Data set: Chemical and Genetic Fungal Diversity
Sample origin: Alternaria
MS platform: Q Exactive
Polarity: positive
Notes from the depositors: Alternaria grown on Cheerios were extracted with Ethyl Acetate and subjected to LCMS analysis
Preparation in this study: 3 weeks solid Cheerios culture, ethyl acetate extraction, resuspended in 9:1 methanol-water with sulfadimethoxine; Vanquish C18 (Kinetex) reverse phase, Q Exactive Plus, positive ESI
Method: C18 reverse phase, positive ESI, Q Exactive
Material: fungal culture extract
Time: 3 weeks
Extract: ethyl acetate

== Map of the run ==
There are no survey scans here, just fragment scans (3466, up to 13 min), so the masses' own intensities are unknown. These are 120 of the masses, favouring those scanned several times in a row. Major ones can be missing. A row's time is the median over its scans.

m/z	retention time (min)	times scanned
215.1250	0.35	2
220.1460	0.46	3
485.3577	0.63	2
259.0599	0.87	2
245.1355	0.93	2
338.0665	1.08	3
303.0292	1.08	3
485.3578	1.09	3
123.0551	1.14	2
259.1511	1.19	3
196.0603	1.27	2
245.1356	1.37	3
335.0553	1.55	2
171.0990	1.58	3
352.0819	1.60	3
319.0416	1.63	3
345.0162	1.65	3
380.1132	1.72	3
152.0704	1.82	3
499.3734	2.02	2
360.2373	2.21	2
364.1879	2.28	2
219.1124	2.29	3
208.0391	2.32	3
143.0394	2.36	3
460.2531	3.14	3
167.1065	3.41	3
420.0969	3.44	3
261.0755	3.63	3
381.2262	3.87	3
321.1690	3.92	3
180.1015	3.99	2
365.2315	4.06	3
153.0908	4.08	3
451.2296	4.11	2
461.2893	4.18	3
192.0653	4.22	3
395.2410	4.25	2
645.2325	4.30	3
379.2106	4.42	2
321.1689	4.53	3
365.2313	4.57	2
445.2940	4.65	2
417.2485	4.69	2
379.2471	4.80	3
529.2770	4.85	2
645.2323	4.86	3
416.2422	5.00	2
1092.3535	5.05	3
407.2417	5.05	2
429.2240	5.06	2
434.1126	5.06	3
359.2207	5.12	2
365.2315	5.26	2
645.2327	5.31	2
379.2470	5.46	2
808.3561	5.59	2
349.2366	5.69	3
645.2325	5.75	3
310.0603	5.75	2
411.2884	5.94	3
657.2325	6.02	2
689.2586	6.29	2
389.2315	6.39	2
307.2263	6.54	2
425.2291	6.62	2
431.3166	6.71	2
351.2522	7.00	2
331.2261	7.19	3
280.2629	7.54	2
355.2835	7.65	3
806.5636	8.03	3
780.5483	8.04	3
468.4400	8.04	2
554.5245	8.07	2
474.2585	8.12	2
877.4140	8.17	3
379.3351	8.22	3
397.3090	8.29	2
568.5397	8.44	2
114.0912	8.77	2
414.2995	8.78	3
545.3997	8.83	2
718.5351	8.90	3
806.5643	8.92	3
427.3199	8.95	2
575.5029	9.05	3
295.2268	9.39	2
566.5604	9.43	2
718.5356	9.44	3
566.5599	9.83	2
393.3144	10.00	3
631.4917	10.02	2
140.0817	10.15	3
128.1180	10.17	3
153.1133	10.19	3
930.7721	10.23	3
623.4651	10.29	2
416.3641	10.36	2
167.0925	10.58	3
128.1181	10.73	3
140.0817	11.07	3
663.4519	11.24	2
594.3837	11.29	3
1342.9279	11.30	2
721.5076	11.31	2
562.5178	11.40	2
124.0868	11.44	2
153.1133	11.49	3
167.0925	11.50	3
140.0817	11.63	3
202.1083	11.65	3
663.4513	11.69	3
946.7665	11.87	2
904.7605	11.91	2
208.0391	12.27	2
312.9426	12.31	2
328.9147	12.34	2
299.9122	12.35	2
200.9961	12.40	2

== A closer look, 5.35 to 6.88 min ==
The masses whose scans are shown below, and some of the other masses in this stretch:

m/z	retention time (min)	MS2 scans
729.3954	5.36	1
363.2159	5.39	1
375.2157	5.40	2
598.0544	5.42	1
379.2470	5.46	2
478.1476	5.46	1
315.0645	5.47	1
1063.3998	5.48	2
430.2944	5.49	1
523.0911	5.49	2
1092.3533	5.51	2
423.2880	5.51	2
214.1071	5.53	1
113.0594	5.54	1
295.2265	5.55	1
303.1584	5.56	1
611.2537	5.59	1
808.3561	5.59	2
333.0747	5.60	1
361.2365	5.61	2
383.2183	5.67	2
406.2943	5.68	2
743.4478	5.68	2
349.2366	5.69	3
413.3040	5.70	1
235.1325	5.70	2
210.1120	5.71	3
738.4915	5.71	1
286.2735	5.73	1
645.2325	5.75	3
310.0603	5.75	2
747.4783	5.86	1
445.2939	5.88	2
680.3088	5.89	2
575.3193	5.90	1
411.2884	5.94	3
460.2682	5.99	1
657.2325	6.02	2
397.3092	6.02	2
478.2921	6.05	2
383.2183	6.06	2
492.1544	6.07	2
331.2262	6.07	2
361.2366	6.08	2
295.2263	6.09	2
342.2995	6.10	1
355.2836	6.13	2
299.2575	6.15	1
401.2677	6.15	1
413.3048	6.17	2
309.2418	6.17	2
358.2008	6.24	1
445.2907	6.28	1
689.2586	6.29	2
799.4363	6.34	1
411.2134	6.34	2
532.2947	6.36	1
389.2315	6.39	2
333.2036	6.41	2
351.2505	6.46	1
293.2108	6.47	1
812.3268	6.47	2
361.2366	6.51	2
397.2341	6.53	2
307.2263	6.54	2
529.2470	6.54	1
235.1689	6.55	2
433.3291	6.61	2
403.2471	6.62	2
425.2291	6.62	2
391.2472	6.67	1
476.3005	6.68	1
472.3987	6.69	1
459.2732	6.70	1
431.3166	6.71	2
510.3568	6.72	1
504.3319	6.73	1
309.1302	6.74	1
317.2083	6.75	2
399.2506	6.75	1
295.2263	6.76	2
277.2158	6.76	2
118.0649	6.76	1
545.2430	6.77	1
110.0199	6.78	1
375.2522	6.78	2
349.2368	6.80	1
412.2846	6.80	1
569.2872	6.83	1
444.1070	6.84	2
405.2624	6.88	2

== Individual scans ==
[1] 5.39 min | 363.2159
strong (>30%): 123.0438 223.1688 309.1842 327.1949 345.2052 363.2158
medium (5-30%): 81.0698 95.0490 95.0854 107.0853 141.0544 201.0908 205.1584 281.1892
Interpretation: Ion formula C21H31O5+; adduct and structure open. Estimated probability 1.00. Class: Prenol lipids.
Assigned peaks: 363.2158 precursor; 345.2052 C21H29O4+ loss of H2O; 327.1949 C21H27O3+ loss of 2 H2O; 309.1842 C21H25O2+ loss of 3 H2O; 281.1892 C20H25O+; 223.1688 C14H23O2+; 205.1584 C14H21O+; 201.0908 C13H13O2+; 141.0544 C7H9O3+; 123.0438 C7H7O2+; 107.0853 C8H11+; 95.0854 C7H11+; 95.0490 C6H7O+; 81.0698 C6H9+

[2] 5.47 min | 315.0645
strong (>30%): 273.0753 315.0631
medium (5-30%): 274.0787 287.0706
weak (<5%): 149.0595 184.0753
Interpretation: Best ion formula, uncertain: C20H11O4+. Another ion of the same compound would help confirm this.

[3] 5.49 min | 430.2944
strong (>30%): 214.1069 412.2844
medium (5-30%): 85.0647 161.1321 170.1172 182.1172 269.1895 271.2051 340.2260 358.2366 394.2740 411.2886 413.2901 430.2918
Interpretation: [M+H]+ of C26H39NO4; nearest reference CCC(C)c1c(O)c(C(=O)C2C3C(C)CC(C)CC3C=CC2C2(C)OC2C)c(O)n1C, or a close isomer.
Assigned peaks: 430.2918 precursor; 412.2844 C26H38NO3+ loss of H2O; 394.2740 C26H36NO2+ loss of 2 H2O; 358.2366 C22H32NO3+ loss of C4H8O; 340.2260 C22H30NO2+ loss of C4H10O2; 214.1069 C10H16NO4+; 182.1172 C10H16NO2+; 170.1172 C9H16NO2+; 161.1321 C12H17+

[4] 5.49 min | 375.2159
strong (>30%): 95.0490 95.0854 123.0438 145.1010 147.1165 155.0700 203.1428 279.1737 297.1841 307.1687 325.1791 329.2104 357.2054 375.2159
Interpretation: Ion formula C22H31O5+; adduct and structure open. Estimated probability 1.00.
Assigned peaks: 375.2159 precursor; 357.2054 C22H29O4+ loss of H2O; 329.2104 C21H29O3+ loss of CH2O2; 325.1791 C21H25O3+; 307.1687 C21H23O2+; 297.1841 C20H25O2+ loss of C2H6O3; 279.1737 C20H23O+; 203.1428 C14H19O+; 155.0700 C8H11O3+; 147.1165 C11H15+; 145.1010 C11H13+; 123.0438 C7H7O2+; 95.0854 C7H11+; 95.0490 C6H7O+

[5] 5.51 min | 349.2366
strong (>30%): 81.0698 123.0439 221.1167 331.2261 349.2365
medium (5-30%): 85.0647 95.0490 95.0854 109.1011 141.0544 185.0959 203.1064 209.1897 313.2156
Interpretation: Ion formula C21H33O4+; adduct and structure open. Estimated probability 1.00. Class: Prenol lipids.
Assigned peaks: 349.2365 precursor; 331.2261 C21H31O3+ loss of H2O; 313.2156 C21H29O2+ loss of 2 H2O; 221.1167 C13H17O3+; 209.1897 C14H25O+; 203.1064 C13H15O2+; 185.0959 C13H13O+; 141.0544 C7H9O3+; 123.0439 C7H7O2+; 109.1011 C8H13+; 95.0854 C7H11+; 95.0490 C6H7O+; 85.0647 C5H9O+; 81.0698 C6H9+

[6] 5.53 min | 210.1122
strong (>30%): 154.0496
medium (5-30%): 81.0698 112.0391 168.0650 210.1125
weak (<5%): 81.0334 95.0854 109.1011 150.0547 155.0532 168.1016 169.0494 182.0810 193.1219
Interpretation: Ion formula C11H16NO3+; adduct and structure open. Possibly formed in the source. Estimated probability 1.00.
Assigned peaks: 210.1125 precursor; 182.0810 C9H12NO3+ loss of C2H4; 168.0650 C8H10NO3+ loss of C3H6; 154.0496 C7H8NO3+ loss of C4H8; 150.0547 C8H8NO2+ loss of C3H8O; 112.0391 C5H6NO2+ loss of C6H10O; 95.0854 C7H11+; 81.0698 C6H9+; 81.0334 C5H5O+

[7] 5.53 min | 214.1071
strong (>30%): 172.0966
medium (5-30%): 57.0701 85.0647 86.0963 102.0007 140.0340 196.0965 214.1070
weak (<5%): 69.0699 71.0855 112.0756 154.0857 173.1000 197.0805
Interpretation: Ion formula C10H16NO4+; adduct and structure open. Estimated probability 1.00.
Assigned peaks: 214.1070 precursor; 196.0965 C10H14NO3+ loss of H2O; 172.0966 C8H14NO3+ loss of C2H2O; 140.0340 C6H6NO3+ loss of C4H10O; 86.0963 C5H12N+; 85.0647 C5H9O+; 57.0701 C4H9+

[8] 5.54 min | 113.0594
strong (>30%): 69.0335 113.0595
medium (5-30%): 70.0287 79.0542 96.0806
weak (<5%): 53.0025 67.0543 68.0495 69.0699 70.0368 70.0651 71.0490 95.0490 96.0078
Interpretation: Ion formula C6H9O2+; adduct and structure open. Possibly formed in the source. Estimated probability 1.00.
Assigned peaks: 113.0595 precursor; 69.0699 C5H9+ loss of CO2; 69.0335 C4H5O+ loss of C2H4O; 67.0543 C5H7+ loss of CH2O2

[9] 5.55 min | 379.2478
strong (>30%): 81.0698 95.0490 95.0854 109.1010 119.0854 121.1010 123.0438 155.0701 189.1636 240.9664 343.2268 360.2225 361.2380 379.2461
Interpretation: Ion C22H35O5+, likely [M+H]+ of C22H34O5; structure open. Estimated probability 0.97. Class: Prenol lipids.
Assigned peaks: 379.2461 precursor; 361.2380 C22H33O4+ loss of H2O; 343.2268 C22H31O3+ loss of 2 H2O; 189.1636 C14H21+; 155.0701 C8H11O3+; 123.0438 C7H7O2+; 121.1010 C9H13+; 119.0854 C9H11+; 109.1010 C8H13+; 95.0854 C7H11+; 95.0490 C6H7O+; 81.0698 C6H9+

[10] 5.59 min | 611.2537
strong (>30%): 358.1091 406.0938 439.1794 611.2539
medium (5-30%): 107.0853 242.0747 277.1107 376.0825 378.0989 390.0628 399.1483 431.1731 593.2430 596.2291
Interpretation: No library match. Formula: undetermined. Losses from the precursor: H2O to 593.2430. By mass alone: 107.0853 C8H11+.

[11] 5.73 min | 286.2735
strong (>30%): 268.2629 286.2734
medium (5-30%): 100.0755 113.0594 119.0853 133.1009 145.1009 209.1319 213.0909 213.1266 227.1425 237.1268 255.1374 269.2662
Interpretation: Ion C17H36NO2+, likely [M+H]+ of C17H35NO2; structure open. Estimated probability 0.82.
Assigned peaks: 286.2734 precursor; 268.2629 C17H34NO+ loss of H2O; 133.1009 C10H13+; 119.0853 C9H11+; 113.0594 C6H9O2+; 100.0755 C5H10NO+

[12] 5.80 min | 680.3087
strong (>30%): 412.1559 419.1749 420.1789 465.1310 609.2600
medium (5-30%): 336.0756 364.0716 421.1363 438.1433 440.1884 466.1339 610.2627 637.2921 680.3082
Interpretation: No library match. Formula: undetermined.

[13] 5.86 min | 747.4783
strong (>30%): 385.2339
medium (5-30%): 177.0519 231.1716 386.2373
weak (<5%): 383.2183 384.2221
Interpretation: Best ion formula, uncertain: C44H68NaO8+. Estimated probability 0.84.
Assigned peaks: 385.2339 C22H34NaO4+; 231.1716 C14H24NaO+; 177.0519 C8H10NaO3+

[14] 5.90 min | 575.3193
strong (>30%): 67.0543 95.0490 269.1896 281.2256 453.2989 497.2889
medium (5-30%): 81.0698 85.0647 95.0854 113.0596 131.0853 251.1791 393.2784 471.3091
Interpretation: Ion C32H47O9+, likely [M+H]+ of C32H46O9; structure open. Estimated probability 0.77.
Assigned peaks: 497.2889 C30H41O6+ loss of C2H6O3; 471.3091 C29H43O5+; 453.2989 C29H41O4+; 393.2784 C27H37O2+; 281.2256 C21H29+; 269.1896 C19H25O+; 251.1791 C19H23+; 131.0853 C10H11+; 113.0596 C6H9O2+; 95.0854 C7H11+; 95.0490 C6H7O+; 85.0647 C5H9O+; 81.0698 C6H9+; 67.0543 C5H7+

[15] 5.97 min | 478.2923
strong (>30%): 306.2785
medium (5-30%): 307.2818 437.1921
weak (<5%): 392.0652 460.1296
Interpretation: [M+H]+ of C23H44NO7P; a weak lead is GP-NAE 18:2, CCCCCC=CCC=CCCCCCCCC(=O)NCCOP(=O)(O)OCC(O)CO or something close to it. Estimated probability 0.68.
Assigned peaks: 306.2785 C20H36NO+

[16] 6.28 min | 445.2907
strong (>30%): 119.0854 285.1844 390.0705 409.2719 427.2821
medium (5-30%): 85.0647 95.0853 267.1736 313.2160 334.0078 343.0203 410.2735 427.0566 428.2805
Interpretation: Best ion formula, uncertain: C25H42NaO5+. Another ion of the same compound would help confirm this.

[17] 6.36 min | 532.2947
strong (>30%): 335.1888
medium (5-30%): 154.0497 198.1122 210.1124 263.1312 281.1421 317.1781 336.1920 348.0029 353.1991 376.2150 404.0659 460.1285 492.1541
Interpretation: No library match. Formula: undetermined. By mass alone: 154.0497 C7H8NO3+.

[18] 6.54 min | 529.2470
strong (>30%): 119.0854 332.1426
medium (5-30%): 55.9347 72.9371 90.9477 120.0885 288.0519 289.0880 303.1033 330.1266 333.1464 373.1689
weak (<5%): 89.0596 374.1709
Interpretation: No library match. Candidate ion formulas, none certain: C27H37N4O5S+, score 0.13. By mass alone: 119.0854 C9H11+.

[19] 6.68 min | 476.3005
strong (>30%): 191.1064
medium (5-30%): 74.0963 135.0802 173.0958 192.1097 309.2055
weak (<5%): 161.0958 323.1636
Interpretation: Likely CCCCOCCOCC(O)COc1ccc(C(C)(C)c2ccc(OCC3CO3)cc2)cc1 (C27H38O6, [M+NH4]+). Estimated probability 0.78.
Assigned peaks: 309.2055 C18H29O4+ (piece *C(C)(C)c1ccc(OCC(O)COCCOCCCC)cc1); 191.1064 C12H15O2+ (piece *C(C)(C)c1ccc(OCC2CO2)cc1); 173.0958 C12H13O+; 135.0802 C9H11O+
Possible structures for C27H38O6 [M+NH4]+ (probability): CCCCOCCOCC(O)COc1ccc(C(C)(C)c2ccc(OCC3CO3)cc2)cc1 (78%); none of these (22%)

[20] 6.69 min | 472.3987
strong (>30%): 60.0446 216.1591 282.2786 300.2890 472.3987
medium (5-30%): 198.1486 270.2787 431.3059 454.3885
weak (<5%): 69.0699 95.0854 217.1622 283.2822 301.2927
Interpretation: Tentatively the lipid Cer 27:1;O4 (C27H53NO5, [M+H]+). Estimated probability 0.68.
Assigned peaks: 472.3987 precursor; 454.3885 C27H52NO4+ loss of H2O; 300.2890 C18H38NO2+; 282.2786 C18H36NO+; 270.2787 C17H36NO+; 216.1591 C11H22NO3+; 198.1486 C11H20NO2+; 95.0854 C7H11+; 69.0699 C5H9+; 60.0446 C2H6NO+

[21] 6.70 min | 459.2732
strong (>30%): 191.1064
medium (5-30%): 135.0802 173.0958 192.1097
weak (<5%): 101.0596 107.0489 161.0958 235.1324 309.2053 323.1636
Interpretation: Elutes with scan 19, and together they fit one molecule, C27H38O6, as [M+NH4]+ there and [M+H]+ here. Likely CCCCOCCOCC(O)COc1ccc(C(C)(C)c2ccc(OCC3CO3)cc2)cc1 (C27H38O6, [M+H]+). Estimated probability 0.71.
Assigned peaks: 309.2053 C18H29O4+ (piece *C(C)(C)c1ccc(OCC(O)COCCOCCCC)cc1); 191.1064 C12H15O2+ (piece *C(C)(C)c1ccc(OCC2CO2)cc1); 173.0958 C12H13O+; 135.0802 C9H11O+
Possible structures for C27H38O6 [M+H]+ (probability): CCCCOCCOCC(O)COc1ccc(C(C)(C)c2ccc(OCC3CO3)cc2)cc1 (71%); none of these (29%)

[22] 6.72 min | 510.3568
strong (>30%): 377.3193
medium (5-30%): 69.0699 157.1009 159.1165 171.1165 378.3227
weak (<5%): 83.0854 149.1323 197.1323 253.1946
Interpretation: Best ion formula, uncertain: C32H48NO4+. Estimated probability 0.88.
Assigned peaks: 377.3193 C28H41+; 253.1946 C19H25+; 171.1165 C13H15+; 159.1165 C12H15+; 157.1009 C12H13+; 69.0699 C5H9+

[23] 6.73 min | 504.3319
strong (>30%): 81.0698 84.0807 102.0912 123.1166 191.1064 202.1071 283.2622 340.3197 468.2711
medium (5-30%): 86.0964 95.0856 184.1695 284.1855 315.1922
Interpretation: Best ion formula, uncertain: C29H46NO6+. A better scan would help confirm this. Estimated probability 0.81.
Assigned peaks: 340.3197 C21H42NO2+; 284.1855 C15H26NO4+; 283.2622 C18H35O2+; 202.1071 C9H16NO4+; 191.1064 C12H15O2+; 184.1695 C11H22NO+; 123.1166 C9H15+; 102.0912 C5H12NO+; 95.0856 C7H11+; 86.0964 C5H12N+; 84.0807 C5H10N+; 81.0698 C6H9+

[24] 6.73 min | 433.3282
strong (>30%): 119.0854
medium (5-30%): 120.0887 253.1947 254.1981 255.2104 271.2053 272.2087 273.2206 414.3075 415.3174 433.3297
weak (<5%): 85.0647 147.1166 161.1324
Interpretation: [M+H]+ of C27H44O4; a weak lead is Barbourgenin, CC1C2C(CC3C4CCC5CC(O)CCC5(C)C4CCC32C)OC12CCC(CO)CO2 or something close to it. Estimated probability 0.50.
Assigned peaks: 433.3297 precursor; 273.2206 C19H29O+; 271.2053 C19H27O+; 255.2104 C19H27+; 161.1324 C12H17+; 119.0854 C9H11+

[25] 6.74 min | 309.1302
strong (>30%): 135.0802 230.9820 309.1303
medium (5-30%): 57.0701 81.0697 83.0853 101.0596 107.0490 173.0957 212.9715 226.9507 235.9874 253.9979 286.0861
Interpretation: Best ion formula, uncertain: C14H22NaO6+. A better scan would help confirm this.

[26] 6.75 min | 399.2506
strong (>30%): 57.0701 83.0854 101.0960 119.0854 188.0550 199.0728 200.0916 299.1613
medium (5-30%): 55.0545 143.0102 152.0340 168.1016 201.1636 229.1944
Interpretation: [M+H]+ of C18H39O7P; best candidate, uncertain: Tri(butoxyethyl)phosphate, CCCCOCCOP(=O)(OCCOCCCC)OCCOCCCC. Estimated probability 0.58.
Assigned peaks: 299.1613 C12H28O6P+; 229.1944 C17H25+; 201.1636 C15H21+; 199.0728 C6H16O5P+; 143.0102 C2H8O5P+; 119.0854 C9H11+; 101.0960 C6H13O+; 83.0854 C6H11+; 57.0701 C4H9+; 55.0545 C4H7+
Possible structures for C18H39O7P [M+H]+ (probability): Tri(butoxyethyl)phosphate, CCCCOCCOP(=O)(OCCOCCCC)OCCOCCCC (58%); none of these (42%)

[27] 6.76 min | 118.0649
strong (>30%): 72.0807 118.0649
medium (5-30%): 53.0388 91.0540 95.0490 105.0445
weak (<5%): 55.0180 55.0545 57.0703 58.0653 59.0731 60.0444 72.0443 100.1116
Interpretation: Best ion formula, uncertain: C8H8N+.

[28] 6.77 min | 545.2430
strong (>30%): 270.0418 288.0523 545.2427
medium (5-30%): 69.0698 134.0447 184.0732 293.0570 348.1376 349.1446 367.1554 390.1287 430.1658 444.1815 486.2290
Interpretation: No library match. Formula: undetermined. By mass alone: 69.0698 C5H9+.

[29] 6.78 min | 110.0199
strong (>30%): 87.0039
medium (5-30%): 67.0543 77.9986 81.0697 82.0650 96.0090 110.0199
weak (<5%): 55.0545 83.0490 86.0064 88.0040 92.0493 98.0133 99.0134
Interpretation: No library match. Formula: undetermined.

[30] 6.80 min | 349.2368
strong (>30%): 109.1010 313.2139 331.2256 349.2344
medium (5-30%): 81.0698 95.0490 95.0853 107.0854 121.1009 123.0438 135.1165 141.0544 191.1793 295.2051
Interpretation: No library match. Formula: undetermined. Losses from the precursor: H2O to 331.2256, 3 H2O to 295.2051. By mass alone: 141.0544 C7H9O3+, 135.1165 C10H15+, 123.0438 C7H7O2+, 121.1009 C9H13+, 109.1010 C8H13+, 107.0854 C8H11+, 95.0853 C7H11+, 95.0490 C6H7O+, 81.0698 C6H9+.

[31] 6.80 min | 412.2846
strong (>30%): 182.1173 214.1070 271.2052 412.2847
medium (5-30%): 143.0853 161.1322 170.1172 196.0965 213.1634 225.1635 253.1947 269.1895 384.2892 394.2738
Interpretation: Ion C26H38NO3+, likely [M+H]+ of C26H37NO3; structure open. Estimated probability 0.81.
Assigned peaks: 412.2847 precursor; 394.2738 C26H36NO2+ loss of H2O; 384.2892 C25H38NO2+ loss of CO; 271.2052 C19H27O+; 269.1895 C19H25O+; 253.1947 C19H25+; 225.1635 C17H21+; 213.1634 C16H21+; 196.0965 C10H14NO3+; 182.1173 C10H16NO2+; 170.1172 C9H16NO2+; 161.1322 C12H17+; 143.0853 C11H11+

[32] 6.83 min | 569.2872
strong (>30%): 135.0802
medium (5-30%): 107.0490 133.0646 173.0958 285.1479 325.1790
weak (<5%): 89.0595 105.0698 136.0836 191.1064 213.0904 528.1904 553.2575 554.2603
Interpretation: [M+H]+ of C36H40O6; a weak lead is CC(C)(c1ccc(O)cc1)c1ccc(OCC(O)COc2ccc(C(C)(C)c3ccc(OCC4CO4)cc3)cc2)cc1 or something close to it. Estimated probability 0.51.
Assigned peaks: 325.1790 C21H25O3+; 285.1479 C18H21O3+; 173.0958 C12H13O+; 135.0802 C9H11O+; 133.0646 C9H9O+; 107.0490 C7H7O+

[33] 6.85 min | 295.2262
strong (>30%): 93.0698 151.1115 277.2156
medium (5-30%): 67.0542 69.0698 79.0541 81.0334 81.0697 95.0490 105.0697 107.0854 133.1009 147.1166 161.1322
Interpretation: Tentatively the lipid FA 18:3;O (C18H30O3, [M+H]+). Estimated probability 0.56.
Assigned peaks: 277.2156 C18H29O2+ loss of H2O; 161.1322 C12H17+; 151.1115 C10H15O+; 147.1166 C11H15+; 133.1009 C10H13+; 107.0854 C8H11+; 105.0697 C8H9+; 95.0490 C6H7O+; 93.0698 C7H9+; 81.0697 C6H9+; 81.0334 C5H5O+; 79.0541 C6H7+; 69.0698 C5H9+; 67.0542 C5H7+

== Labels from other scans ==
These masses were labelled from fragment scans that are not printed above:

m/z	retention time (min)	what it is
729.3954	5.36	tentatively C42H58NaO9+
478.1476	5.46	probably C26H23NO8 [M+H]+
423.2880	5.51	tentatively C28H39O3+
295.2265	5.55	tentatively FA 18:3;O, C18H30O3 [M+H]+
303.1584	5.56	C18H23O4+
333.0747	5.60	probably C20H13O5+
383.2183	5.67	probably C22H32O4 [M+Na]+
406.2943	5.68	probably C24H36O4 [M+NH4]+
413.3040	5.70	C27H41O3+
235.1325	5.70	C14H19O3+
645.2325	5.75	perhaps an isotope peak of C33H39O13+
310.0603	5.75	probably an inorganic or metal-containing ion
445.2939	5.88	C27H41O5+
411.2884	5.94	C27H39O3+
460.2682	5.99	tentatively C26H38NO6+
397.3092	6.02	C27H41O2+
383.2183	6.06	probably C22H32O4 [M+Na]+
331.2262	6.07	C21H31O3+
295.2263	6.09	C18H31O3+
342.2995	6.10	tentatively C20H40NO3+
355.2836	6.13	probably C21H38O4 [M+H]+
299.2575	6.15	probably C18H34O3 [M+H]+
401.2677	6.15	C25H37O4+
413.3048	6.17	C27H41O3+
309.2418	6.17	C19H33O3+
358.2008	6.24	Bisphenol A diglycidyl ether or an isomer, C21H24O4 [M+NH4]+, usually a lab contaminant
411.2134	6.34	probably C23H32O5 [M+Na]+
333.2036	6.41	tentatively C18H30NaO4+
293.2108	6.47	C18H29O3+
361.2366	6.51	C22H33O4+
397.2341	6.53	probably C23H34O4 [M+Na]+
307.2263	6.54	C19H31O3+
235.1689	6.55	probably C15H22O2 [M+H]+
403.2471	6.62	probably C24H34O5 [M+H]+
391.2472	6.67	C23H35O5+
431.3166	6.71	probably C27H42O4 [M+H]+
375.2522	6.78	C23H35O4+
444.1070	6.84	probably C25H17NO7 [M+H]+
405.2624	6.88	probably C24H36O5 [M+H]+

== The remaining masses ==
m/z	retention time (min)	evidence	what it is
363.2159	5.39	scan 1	C21H31O5+
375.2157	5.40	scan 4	C22H31O5+
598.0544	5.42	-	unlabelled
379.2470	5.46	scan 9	probably C22H34O5 [M+H]+
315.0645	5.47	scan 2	tentatively C20H11O4+
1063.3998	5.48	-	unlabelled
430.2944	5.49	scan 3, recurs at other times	tentatively CCC(C)c1c(O)c(C(=O)C2C3C(C)CC(C)CC3C=CC2C2(C)OC2C)c(O)n1C or an isomer, C26H39NO4 [M+H]+ (perhaps background, or a peak's tail)
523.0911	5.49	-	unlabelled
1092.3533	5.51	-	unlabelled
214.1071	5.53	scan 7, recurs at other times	C10H16NO4+ (perhaps background, or a peak's tail)
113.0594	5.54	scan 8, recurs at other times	C6H9O2+ (perhaps background, or a peak's tail)
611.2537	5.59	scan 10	unlabelled
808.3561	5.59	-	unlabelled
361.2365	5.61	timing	probably [M+H]+ of the molecule that gives 383.2183 (C22H32O4)
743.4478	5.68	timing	probably [2M+Na]+ of the molecule that gives 383.2183 (C22H32O4)
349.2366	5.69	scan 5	C21H33O4+
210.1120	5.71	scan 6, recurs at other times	C11H16NO3+ (perhaps background, or a peak's tail)
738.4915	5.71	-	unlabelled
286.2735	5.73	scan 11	probably C17H35NO2 [M+H]+
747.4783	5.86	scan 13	tentatively C44H68NaO8+
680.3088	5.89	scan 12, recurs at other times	unlabelled (perhaps background, or a peak's tail)
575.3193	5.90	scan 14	probably C32H46O9 [M+H]+
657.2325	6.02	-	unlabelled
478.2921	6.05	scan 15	tentatively GP-NAE 18:2 or an isomer, C23H44NO7P [M+H]+
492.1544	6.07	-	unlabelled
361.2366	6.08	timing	probably [M+H]+ of the molecule that gives 383.2183 (C22H32O4)
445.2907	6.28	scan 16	tentatively C25H42NaO5+
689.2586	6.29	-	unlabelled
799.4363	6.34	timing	probably [2M+Na]+ of the molecule that gives 411.2134 (C23H32O5)
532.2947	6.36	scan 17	unlabelled
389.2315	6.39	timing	probably [M+H]+ of the molecule that gives 411.2134 (C23H32O5)
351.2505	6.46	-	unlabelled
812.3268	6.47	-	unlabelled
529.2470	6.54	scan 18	unlabelled
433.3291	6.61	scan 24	tentatively Barbourgenin or an isomer, C27H44O4 [M+H]+
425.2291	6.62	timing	probably [M+Na]+ of the molecule that gives 403.2471 (C24H34O5)
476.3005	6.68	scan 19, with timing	probably [M+NH4]+ of the molecule that gives 459.2732 (C27H38O6), usually a lab contaminant
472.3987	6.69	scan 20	tentatively Cer 27:1;O4, C27H53NO5 [M+H]+
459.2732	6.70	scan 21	likely CCCCOCCOCC(O)COc1ccc(C(C)(C)c2ccc(OCC3CO3)cc2)cc1, C27H38O6 [M+H]+, usually a lab contaminant
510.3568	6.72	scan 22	tentatively C32H48NO4+
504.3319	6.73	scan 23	tentatively C29H46NO6+
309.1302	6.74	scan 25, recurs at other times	tentatively C14H22NaO6+ (perhaps background, or a peak's tail)
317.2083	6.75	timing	probably [M+Na]+ of the molecule that gives 295.2263 (tentatively FA 18:3;O)
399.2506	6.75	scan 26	tentatively Tri(butoxyethyl)phosphate, C18H39O7P [M+H]+, usually a lab contaminant
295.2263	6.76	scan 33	tentatively FA 18:3;O, C18H30O3 [M+H]+
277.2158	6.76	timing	probably [M+H-H2O]+ of the molecule that gives 295.2263 (tentatively FA 18:3;O)
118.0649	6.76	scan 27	tentatively C8H8N+
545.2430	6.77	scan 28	unlabelled
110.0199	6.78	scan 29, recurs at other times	unlabelled (perhaps background, or a peak's tail)
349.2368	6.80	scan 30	unlabelled
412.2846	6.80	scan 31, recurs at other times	probably C26H37NO3 [M+H]+ (perhaps background, or a peak's tail)
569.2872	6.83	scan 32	tentatively CC(C)(c1ccc(O)cc1)c1ccc(OCC(O)COc2ccc(C(C)(C)c3ccc(OCC4CO4)cc3)cc2)cc1 or an isomer, C36H40O6 [M+H]+, usually a lab contaminant

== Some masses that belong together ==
- At 5.67 min, 3 masses probably come from one molecule, C22H32O4: 383.2183 [M+Na]+, 361.2365 [M+H]+ and 743.4478 [2M+Na]+.
- At 6.06 min, 2 masses probably come from one molecule, C22H32O4: 383.2183 [M+Na]+ and 361.2366 [M+H]+.
- At 6.34 min, 3 masses probably come from one molecule, C23H32O5: 411.2134 [M+Na]+, 389.2315 [M+H]+ and 799.4363 [2M+Na]+.
- At 6.62 min, 2 masses probably come from one molecule, C24H34O5: 403.2471 [M+H]+ and 425.2291 [M+Na]+.
- At 6.70 min, 2 masses probably come from one molecule, likely CCCCOCCOCC(O)COc1ccc(C(C)(C)c2ccc(OCC3CO3)cc2)cc1 (C27H38O6), usually a lab contaminant: 459.2732 [M+H]+ and 476.3005 [M+NH4]+.
- At 6.76 min, 3 masses probably come from one molecule, tentatively FA 18:3;O (C18H30O3): 295.2263 [M+H]+, 317.2083 [M+Na]+ and 277.2158 [M+H-H2O]+.